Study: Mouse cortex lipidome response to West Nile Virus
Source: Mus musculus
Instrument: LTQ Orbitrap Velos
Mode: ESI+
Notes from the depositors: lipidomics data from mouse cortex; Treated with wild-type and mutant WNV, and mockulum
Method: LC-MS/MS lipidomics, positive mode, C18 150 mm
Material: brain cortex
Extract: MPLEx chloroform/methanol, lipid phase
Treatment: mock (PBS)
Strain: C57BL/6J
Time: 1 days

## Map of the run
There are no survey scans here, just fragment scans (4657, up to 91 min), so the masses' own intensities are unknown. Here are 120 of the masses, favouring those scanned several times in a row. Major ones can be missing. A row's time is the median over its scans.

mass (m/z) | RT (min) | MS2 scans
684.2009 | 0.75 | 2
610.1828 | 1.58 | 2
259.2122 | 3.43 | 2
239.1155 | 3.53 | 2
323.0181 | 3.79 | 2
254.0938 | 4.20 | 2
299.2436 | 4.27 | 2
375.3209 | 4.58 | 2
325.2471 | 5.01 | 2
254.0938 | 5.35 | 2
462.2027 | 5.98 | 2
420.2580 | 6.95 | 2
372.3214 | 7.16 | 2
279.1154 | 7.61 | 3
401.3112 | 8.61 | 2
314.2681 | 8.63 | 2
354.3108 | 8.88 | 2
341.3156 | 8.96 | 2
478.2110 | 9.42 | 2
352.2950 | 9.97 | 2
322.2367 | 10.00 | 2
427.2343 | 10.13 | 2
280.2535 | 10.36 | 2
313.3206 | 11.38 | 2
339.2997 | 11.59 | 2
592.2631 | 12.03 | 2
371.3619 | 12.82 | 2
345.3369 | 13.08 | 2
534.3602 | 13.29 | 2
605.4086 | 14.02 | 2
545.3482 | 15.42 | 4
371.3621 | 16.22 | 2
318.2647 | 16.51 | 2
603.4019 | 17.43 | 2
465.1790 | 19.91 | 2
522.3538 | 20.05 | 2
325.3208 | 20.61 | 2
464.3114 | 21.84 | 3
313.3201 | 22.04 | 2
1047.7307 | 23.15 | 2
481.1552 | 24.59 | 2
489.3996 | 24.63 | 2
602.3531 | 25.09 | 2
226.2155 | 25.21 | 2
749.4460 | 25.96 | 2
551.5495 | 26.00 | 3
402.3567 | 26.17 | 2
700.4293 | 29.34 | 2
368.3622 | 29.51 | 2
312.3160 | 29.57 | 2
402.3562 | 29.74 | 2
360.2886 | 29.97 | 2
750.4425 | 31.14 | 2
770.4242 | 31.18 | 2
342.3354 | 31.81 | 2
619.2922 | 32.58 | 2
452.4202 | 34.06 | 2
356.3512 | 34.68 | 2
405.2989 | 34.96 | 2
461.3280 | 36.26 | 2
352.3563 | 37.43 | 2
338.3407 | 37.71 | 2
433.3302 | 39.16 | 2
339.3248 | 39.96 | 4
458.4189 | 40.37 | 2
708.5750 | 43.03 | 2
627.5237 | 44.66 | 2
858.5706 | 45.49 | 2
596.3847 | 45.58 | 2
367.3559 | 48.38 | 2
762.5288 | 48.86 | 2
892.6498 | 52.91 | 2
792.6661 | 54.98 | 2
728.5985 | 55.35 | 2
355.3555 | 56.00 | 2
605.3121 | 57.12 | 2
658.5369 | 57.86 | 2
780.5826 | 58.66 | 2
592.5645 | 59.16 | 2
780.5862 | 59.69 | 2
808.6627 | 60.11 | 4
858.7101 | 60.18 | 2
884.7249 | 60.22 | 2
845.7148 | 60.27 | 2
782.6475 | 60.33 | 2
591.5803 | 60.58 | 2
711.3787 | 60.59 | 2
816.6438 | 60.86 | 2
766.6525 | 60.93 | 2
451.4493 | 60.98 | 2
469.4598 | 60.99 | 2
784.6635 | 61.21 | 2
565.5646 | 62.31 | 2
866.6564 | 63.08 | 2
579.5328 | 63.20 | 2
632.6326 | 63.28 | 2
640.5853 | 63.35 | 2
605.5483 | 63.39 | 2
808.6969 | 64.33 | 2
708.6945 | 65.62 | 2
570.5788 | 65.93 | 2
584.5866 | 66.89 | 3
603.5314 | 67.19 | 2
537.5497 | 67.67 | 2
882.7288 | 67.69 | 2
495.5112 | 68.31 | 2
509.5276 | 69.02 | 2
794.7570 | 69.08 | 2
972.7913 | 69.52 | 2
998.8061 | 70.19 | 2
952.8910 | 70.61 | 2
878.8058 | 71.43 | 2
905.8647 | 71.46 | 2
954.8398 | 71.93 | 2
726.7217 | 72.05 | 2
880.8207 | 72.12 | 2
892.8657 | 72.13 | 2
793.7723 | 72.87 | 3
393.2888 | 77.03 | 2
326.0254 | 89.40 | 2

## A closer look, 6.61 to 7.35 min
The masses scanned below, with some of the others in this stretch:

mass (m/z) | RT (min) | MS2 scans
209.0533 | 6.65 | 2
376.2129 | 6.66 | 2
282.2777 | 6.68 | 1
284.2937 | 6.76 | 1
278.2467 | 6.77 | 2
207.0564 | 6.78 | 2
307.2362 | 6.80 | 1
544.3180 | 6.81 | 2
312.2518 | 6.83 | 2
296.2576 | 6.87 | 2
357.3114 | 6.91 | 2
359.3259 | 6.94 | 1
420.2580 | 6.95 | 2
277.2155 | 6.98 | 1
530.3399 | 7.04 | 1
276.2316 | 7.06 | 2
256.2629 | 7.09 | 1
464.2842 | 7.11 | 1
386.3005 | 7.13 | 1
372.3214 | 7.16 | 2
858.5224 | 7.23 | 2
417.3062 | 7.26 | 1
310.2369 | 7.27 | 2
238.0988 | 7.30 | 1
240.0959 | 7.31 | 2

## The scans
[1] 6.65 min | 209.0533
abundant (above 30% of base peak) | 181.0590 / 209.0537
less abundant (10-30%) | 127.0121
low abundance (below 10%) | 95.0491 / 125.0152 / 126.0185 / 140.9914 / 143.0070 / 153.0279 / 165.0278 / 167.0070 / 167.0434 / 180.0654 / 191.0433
Assigned product ions: 181.0590 C8H12ClF2+, 165.0278 C7H8ClF2+, 140.9914 C4H4ClF2O+, 127.0121 C4H6ClF2+. Level 4: C9H12ClF2O+.

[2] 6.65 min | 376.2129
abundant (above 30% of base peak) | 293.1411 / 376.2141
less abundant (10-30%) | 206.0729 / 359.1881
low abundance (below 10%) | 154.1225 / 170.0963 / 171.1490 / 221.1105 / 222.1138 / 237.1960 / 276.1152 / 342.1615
Fragments: 359.1881 C21H28ClN2O+, 293.1411 C16H22ClN2O+, 237.1960 C14H25N2O+, 206.0729 C12H13ClN+. Ion C21H31ClN3O+, likely [M+H]+ of C21H30ClN3O; structure open. Estimated probability 0.78.

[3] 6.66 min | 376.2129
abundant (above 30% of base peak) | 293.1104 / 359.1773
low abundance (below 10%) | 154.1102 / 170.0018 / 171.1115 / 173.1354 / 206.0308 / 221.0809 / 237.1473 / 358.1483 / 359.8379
Best ion formula, uncertain: C21H31ClN3O+. A better scan would help confirm this.

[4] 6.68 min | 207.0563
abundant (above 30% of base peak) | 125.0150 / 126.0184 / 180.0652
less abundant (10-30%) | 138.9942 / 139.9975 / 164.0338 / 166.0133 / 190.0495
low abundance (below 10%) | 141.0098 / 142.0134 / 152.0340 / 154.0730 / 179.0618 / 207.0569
Reads as calcium adduct ion (CaC6H16N2OCl+). Estimated probability 0.58.

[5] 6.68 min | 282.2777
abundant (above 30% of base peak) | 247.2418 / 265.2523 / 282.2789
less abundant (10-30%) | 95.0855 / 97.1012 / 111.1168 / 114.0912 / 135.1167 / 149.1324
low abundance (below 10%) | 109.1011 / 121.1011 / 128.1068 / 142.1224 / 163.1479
Fragment formulas: 265.2523 C18H33O+, 247.2418 C18H31+, 135.1167 C10H15+, 97.1012 C7H13+. Tentatively the lipid FA 18:1 amide (C18H35NO, [M+H]+). Estimated probability 0.50.

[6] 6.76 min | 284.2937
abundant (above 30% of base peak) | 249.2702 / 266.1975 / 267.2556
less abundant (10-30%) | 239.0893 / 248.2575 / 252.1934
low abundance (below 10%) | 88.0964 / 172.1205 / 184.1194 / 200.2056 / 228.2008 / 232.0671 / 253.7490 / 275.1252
Best ion formula, uncertain: C18H38NO+.

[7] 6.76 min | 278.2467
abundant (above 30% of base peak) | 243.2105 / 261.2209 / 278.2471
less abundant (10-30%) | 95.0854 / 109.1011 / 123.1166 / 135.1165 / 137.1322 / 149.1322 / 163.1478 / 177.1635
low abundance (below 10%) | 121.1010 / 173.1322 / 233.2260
Fragment formulas: 261.2209 C18H29O+, 243.2105 C18H27+. Ion formula C18H32NO+; adduct and structure open. Estimated probability 0.98.

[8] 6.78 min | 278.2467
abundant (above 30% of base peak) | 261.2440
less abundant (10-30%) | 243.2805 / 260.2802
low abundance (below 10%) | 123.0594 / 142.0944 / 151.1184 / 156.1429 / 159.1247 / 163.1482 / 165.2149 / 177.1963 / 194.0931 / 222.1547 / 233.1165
Best ion formula, uncertain: C18H32NO+. Estimated probability 0.56.

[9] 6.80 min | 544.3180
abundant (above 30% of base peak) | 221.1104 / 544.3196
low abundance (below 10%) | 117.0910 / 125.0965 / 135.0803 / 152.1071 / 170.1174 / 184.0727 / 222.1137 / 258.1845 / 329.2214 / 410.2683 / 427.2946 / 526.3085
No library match. Formula candidates: C30H46N3O4S+, score 0.59. Top candidate: [M+H]+ of C30H45N3O4S. Assuming C30H46N3O4S+: fragments: 427.2946 C26H39N2O3+, 410.2683 C26H36NO3+, 329.2214 C20H29N2O2+, 258.1845 C17H24NO+, 221.1104 C12H17N2S+, 170.1174 C9H16NO2+.

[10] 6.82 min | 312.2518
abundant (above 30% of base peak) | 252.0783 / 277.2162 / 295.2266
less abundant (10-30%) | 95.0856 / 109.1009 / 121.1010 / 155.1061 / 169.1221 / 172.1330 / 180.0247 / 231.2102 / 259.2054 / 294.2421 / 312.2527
Assigned ions: 295.2266 C18H31O3+, 294.2421 C18H32NO2+, 277.2162 C18H29O2+. Ion formula C18H34NO3+; adduct and structure open. Estimated probability 1.00.

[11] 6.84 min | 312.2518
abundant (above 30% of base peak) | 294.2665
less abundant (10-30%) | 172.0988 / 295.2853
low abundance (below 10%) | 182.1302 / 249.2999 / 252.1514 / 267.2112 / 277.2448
Ion formula C18H34NO3+; adduct and structure open. A better scan would help confirm this. Much of the strong signal is not assigned to this ion.

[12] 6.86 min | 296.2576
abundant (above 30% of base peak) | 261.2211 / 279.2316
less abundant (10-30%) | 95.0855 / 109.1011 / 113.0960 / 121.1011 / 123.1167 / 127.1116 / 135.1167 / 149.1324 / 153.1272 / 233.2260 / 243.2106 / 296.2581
Peaks explained: 279.2316 C18H31O2+, 261.2211 C18H29O+, 233.2260 C17H29+, 135.1167 C10H15+, 109.1011 C8H13+, 95.0855 C7H11+. Ion formula C18H34NO2+; adduct and structure open. Estimated probability 0.98.

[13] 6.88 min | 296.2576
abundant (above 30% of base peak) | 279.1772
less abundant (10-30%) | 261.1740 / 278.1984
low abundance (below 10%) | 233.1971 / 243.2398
Ion formula C18H34NO2+; adduct and structure open. A better scan would help confirm this. Much of the strong signal is not assigned to this ion.

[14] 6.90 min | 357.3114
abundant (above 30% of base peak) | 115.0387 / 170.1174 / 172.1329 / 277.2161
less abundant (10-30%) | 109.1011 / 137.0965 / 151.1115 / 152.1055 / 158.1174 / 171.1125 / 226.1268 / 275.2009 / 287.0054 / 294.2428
Best ion formula, uncertain: C20H41N2O3+. A better scan would help confirm this. Estimated probability 0.54.

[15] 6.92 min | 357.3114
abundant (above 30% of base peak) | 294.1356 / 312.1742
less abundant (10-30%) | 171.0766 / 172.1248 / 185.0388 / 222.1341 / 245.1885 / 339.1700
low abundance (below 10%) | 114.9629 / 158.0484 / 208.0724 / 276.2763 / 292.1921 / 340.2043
Best ion formula, uncertain: C20H41N2O3+. A better scan would help confirm this. Much of the strong signal is not assigned to this ion.

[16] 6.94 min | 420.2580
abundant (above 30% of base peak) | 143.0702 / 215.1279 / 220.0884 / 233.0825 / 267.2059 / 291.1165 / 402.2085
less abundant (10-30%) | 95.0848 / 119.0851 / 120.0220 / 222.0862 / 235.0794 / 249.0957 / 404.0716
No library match. No confident formula. Low-mass fragments fit 143.0702 C7H11O3+, 119.0851 C9H11+, 95.0848 C7H11+.

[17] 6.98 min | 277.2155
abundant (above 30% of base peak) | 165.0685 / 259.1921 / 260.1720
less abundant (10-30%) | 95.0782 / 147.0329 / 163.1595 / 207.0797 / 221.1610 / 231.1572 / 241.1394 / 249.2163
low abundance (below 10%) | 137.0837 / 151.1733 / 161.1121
Ion formula C18H29O2+; adduct and structure open. A better scan would help confirm this. Much of the strong signal is not assigned to this ion.

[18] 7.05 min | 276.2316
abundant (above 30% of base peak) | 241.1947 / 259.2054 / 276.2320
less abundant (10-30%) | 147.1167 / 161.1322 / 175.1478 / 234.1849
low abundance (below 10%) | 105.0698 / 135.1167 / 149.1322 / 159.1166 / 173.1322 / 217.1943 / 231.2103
Fragments: 259.2054 C18H27O+, 241.1947 C18H25+, 234.1849 C15H24NO+, 175.1478 C13H19+, 161.1322 C12H17+, 147.1167 C11H15+. Tentatively the lipid FA 18:4 amide (C18H29NO, [M+H]+). Estimated probability 0.52.

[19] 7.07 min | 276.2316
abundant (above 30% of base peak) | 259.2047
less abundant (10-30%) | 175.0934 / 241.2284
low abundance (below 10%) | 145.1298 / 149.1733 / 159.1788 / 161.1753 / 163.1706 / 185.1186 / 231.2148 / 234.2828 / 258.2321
Best ion formula, uncertain: C18H30NO+. Estimated probability 0.70.

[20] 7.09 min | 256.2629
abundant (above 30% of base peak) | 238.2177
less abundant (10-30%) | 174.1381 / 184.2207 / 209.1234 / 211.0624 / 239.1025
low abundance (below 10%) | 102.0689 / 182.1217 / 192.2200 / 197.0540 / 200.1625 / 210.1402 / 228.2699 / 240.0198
Best ion formula, uncertain: C16H34NO+.

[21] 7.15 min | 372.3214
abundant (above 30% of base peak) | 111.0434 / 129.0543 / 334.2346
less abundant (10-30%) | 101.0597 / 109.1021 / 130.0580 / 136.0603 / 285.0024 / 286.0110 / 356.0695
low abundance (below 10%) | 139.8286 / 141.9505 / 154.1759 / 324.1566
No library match. No confident formula. Low-mass fragments fit 129.0543 C6H9O3+, 101.0597 C5H9O2+.

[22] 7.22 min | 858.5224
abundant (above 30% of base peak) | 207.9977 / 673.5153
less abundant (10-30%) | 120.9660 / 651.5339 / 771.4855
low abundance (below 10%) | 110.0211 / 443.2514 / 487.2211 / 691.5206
Fragments: 207.9977 C3H8NNaO6P+, 110.0211 C3H5NNaO2+. Ion C46H78NNaO10P+, likely [M+Na]+ of C46H78NO10P; structure open. Estimated probability 0.97. Likely class: Glycerophospholipids.

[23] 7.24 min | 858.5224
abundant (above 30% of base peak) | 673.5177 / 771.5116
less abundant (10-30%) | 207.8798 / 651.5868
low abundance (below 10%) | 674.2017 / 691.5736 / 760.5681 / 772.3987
Tentatively the lipid PS 40:6 (C46H78NO10P, [M+Na]+). Another ion of the same compound would help confirm this. Estimated probability 0.64.

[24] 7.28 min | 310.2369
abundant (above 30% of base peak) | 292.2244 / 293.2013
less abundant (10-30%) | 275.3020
Best ion formula, uncertain: C18H32NO3+.

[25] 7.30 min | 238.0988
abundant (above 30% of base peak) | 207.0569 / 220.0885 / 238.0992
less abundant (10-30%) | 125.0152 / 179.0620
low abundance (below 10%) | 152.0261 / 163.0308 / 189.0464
Assigned product ions: 220.0885 C13H15ClN+, 207.0569 C12H12ClO+. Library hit: Ketamine; C13H16ClNO; [M+H]+; CNC1(c2ccccc2Cl)CCCCC1=O.

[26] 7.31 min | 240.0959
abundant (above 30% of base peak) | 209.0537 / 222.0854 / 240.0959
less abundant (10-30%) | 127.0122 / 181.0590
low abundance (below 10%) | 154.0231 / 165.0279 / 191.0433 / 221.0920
Best ion formula, uncertain: C13H17ClNO+. The selected precursor is its M+2 isotope peak.

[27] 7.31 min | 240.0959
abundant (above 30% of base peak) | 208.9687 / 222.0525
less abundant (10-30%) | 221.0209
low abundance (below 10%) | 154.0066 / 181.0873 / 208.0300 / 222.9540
Best ion formula, uncertain: C13H17ClNO+. The selected precursor is its M+2 isotope peak.

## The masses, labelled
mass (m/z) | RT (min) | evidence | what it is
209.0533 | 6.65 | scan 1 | C9H12ClF2O+
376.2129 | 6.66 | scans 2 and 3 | probably C21H30ClN3O [M+H]+
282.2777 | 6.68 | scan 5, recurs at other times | tentatively FA 18:1 amide, C18H35NO [M+H]+, usually a lab contaminant (perhaps background, or a peak's tail)
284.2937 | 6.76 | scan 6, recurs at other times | tentatively C18H38NO+ (perhaps background, or a peak's tail)
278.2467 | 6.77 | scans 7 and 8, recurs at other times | C18H32NO+ (perhaps background, or a peak's tail)
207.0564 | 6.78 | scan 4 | probably a calcium adduct ion
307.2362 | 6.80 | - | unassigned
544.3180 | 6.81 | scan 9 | unassigned
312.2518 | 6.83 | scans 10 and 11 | C18H34NO3+
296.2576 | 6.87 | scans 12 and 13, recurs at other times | C18H34NO2+ (perhaps background, or a peak's tail)
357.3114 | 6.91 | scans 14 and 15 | tentatively C20H41N2O3+
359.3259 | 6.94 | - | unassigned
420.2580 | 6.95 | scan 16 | unassigned
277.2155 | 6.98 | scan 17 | probably C18H29O2+ (the spectrum may be mixed)
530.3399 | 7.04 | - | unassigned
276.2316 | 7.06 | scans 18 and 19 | tentatively FA 18:4 amide, C18H29NO [M+H]+
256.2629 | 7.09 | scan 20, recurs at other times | tentatively C16H34NO+ (perhaps background, or a peak's tail)
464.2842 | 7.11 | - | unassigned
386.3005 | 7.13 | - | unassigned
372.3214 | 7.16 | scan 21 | unassigned
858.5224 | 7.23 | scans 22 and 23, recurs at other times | tentatively PS 40:6, C46H78NO10P [M+Na]+ (perhaps background, or a peak's tail)
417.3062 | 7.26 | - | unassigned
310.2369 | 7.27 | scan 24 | tentatively C18H32NO3+
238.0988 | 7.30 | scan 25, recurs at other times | putatively Ketamine, C13H16ClNO [M+H]+ (perhaps background, or a peak's tail)
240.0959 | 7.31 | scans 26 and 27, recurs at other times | perhaps an isotope peak of C13H17ClNO+ (perhaps background, or a peak's tail)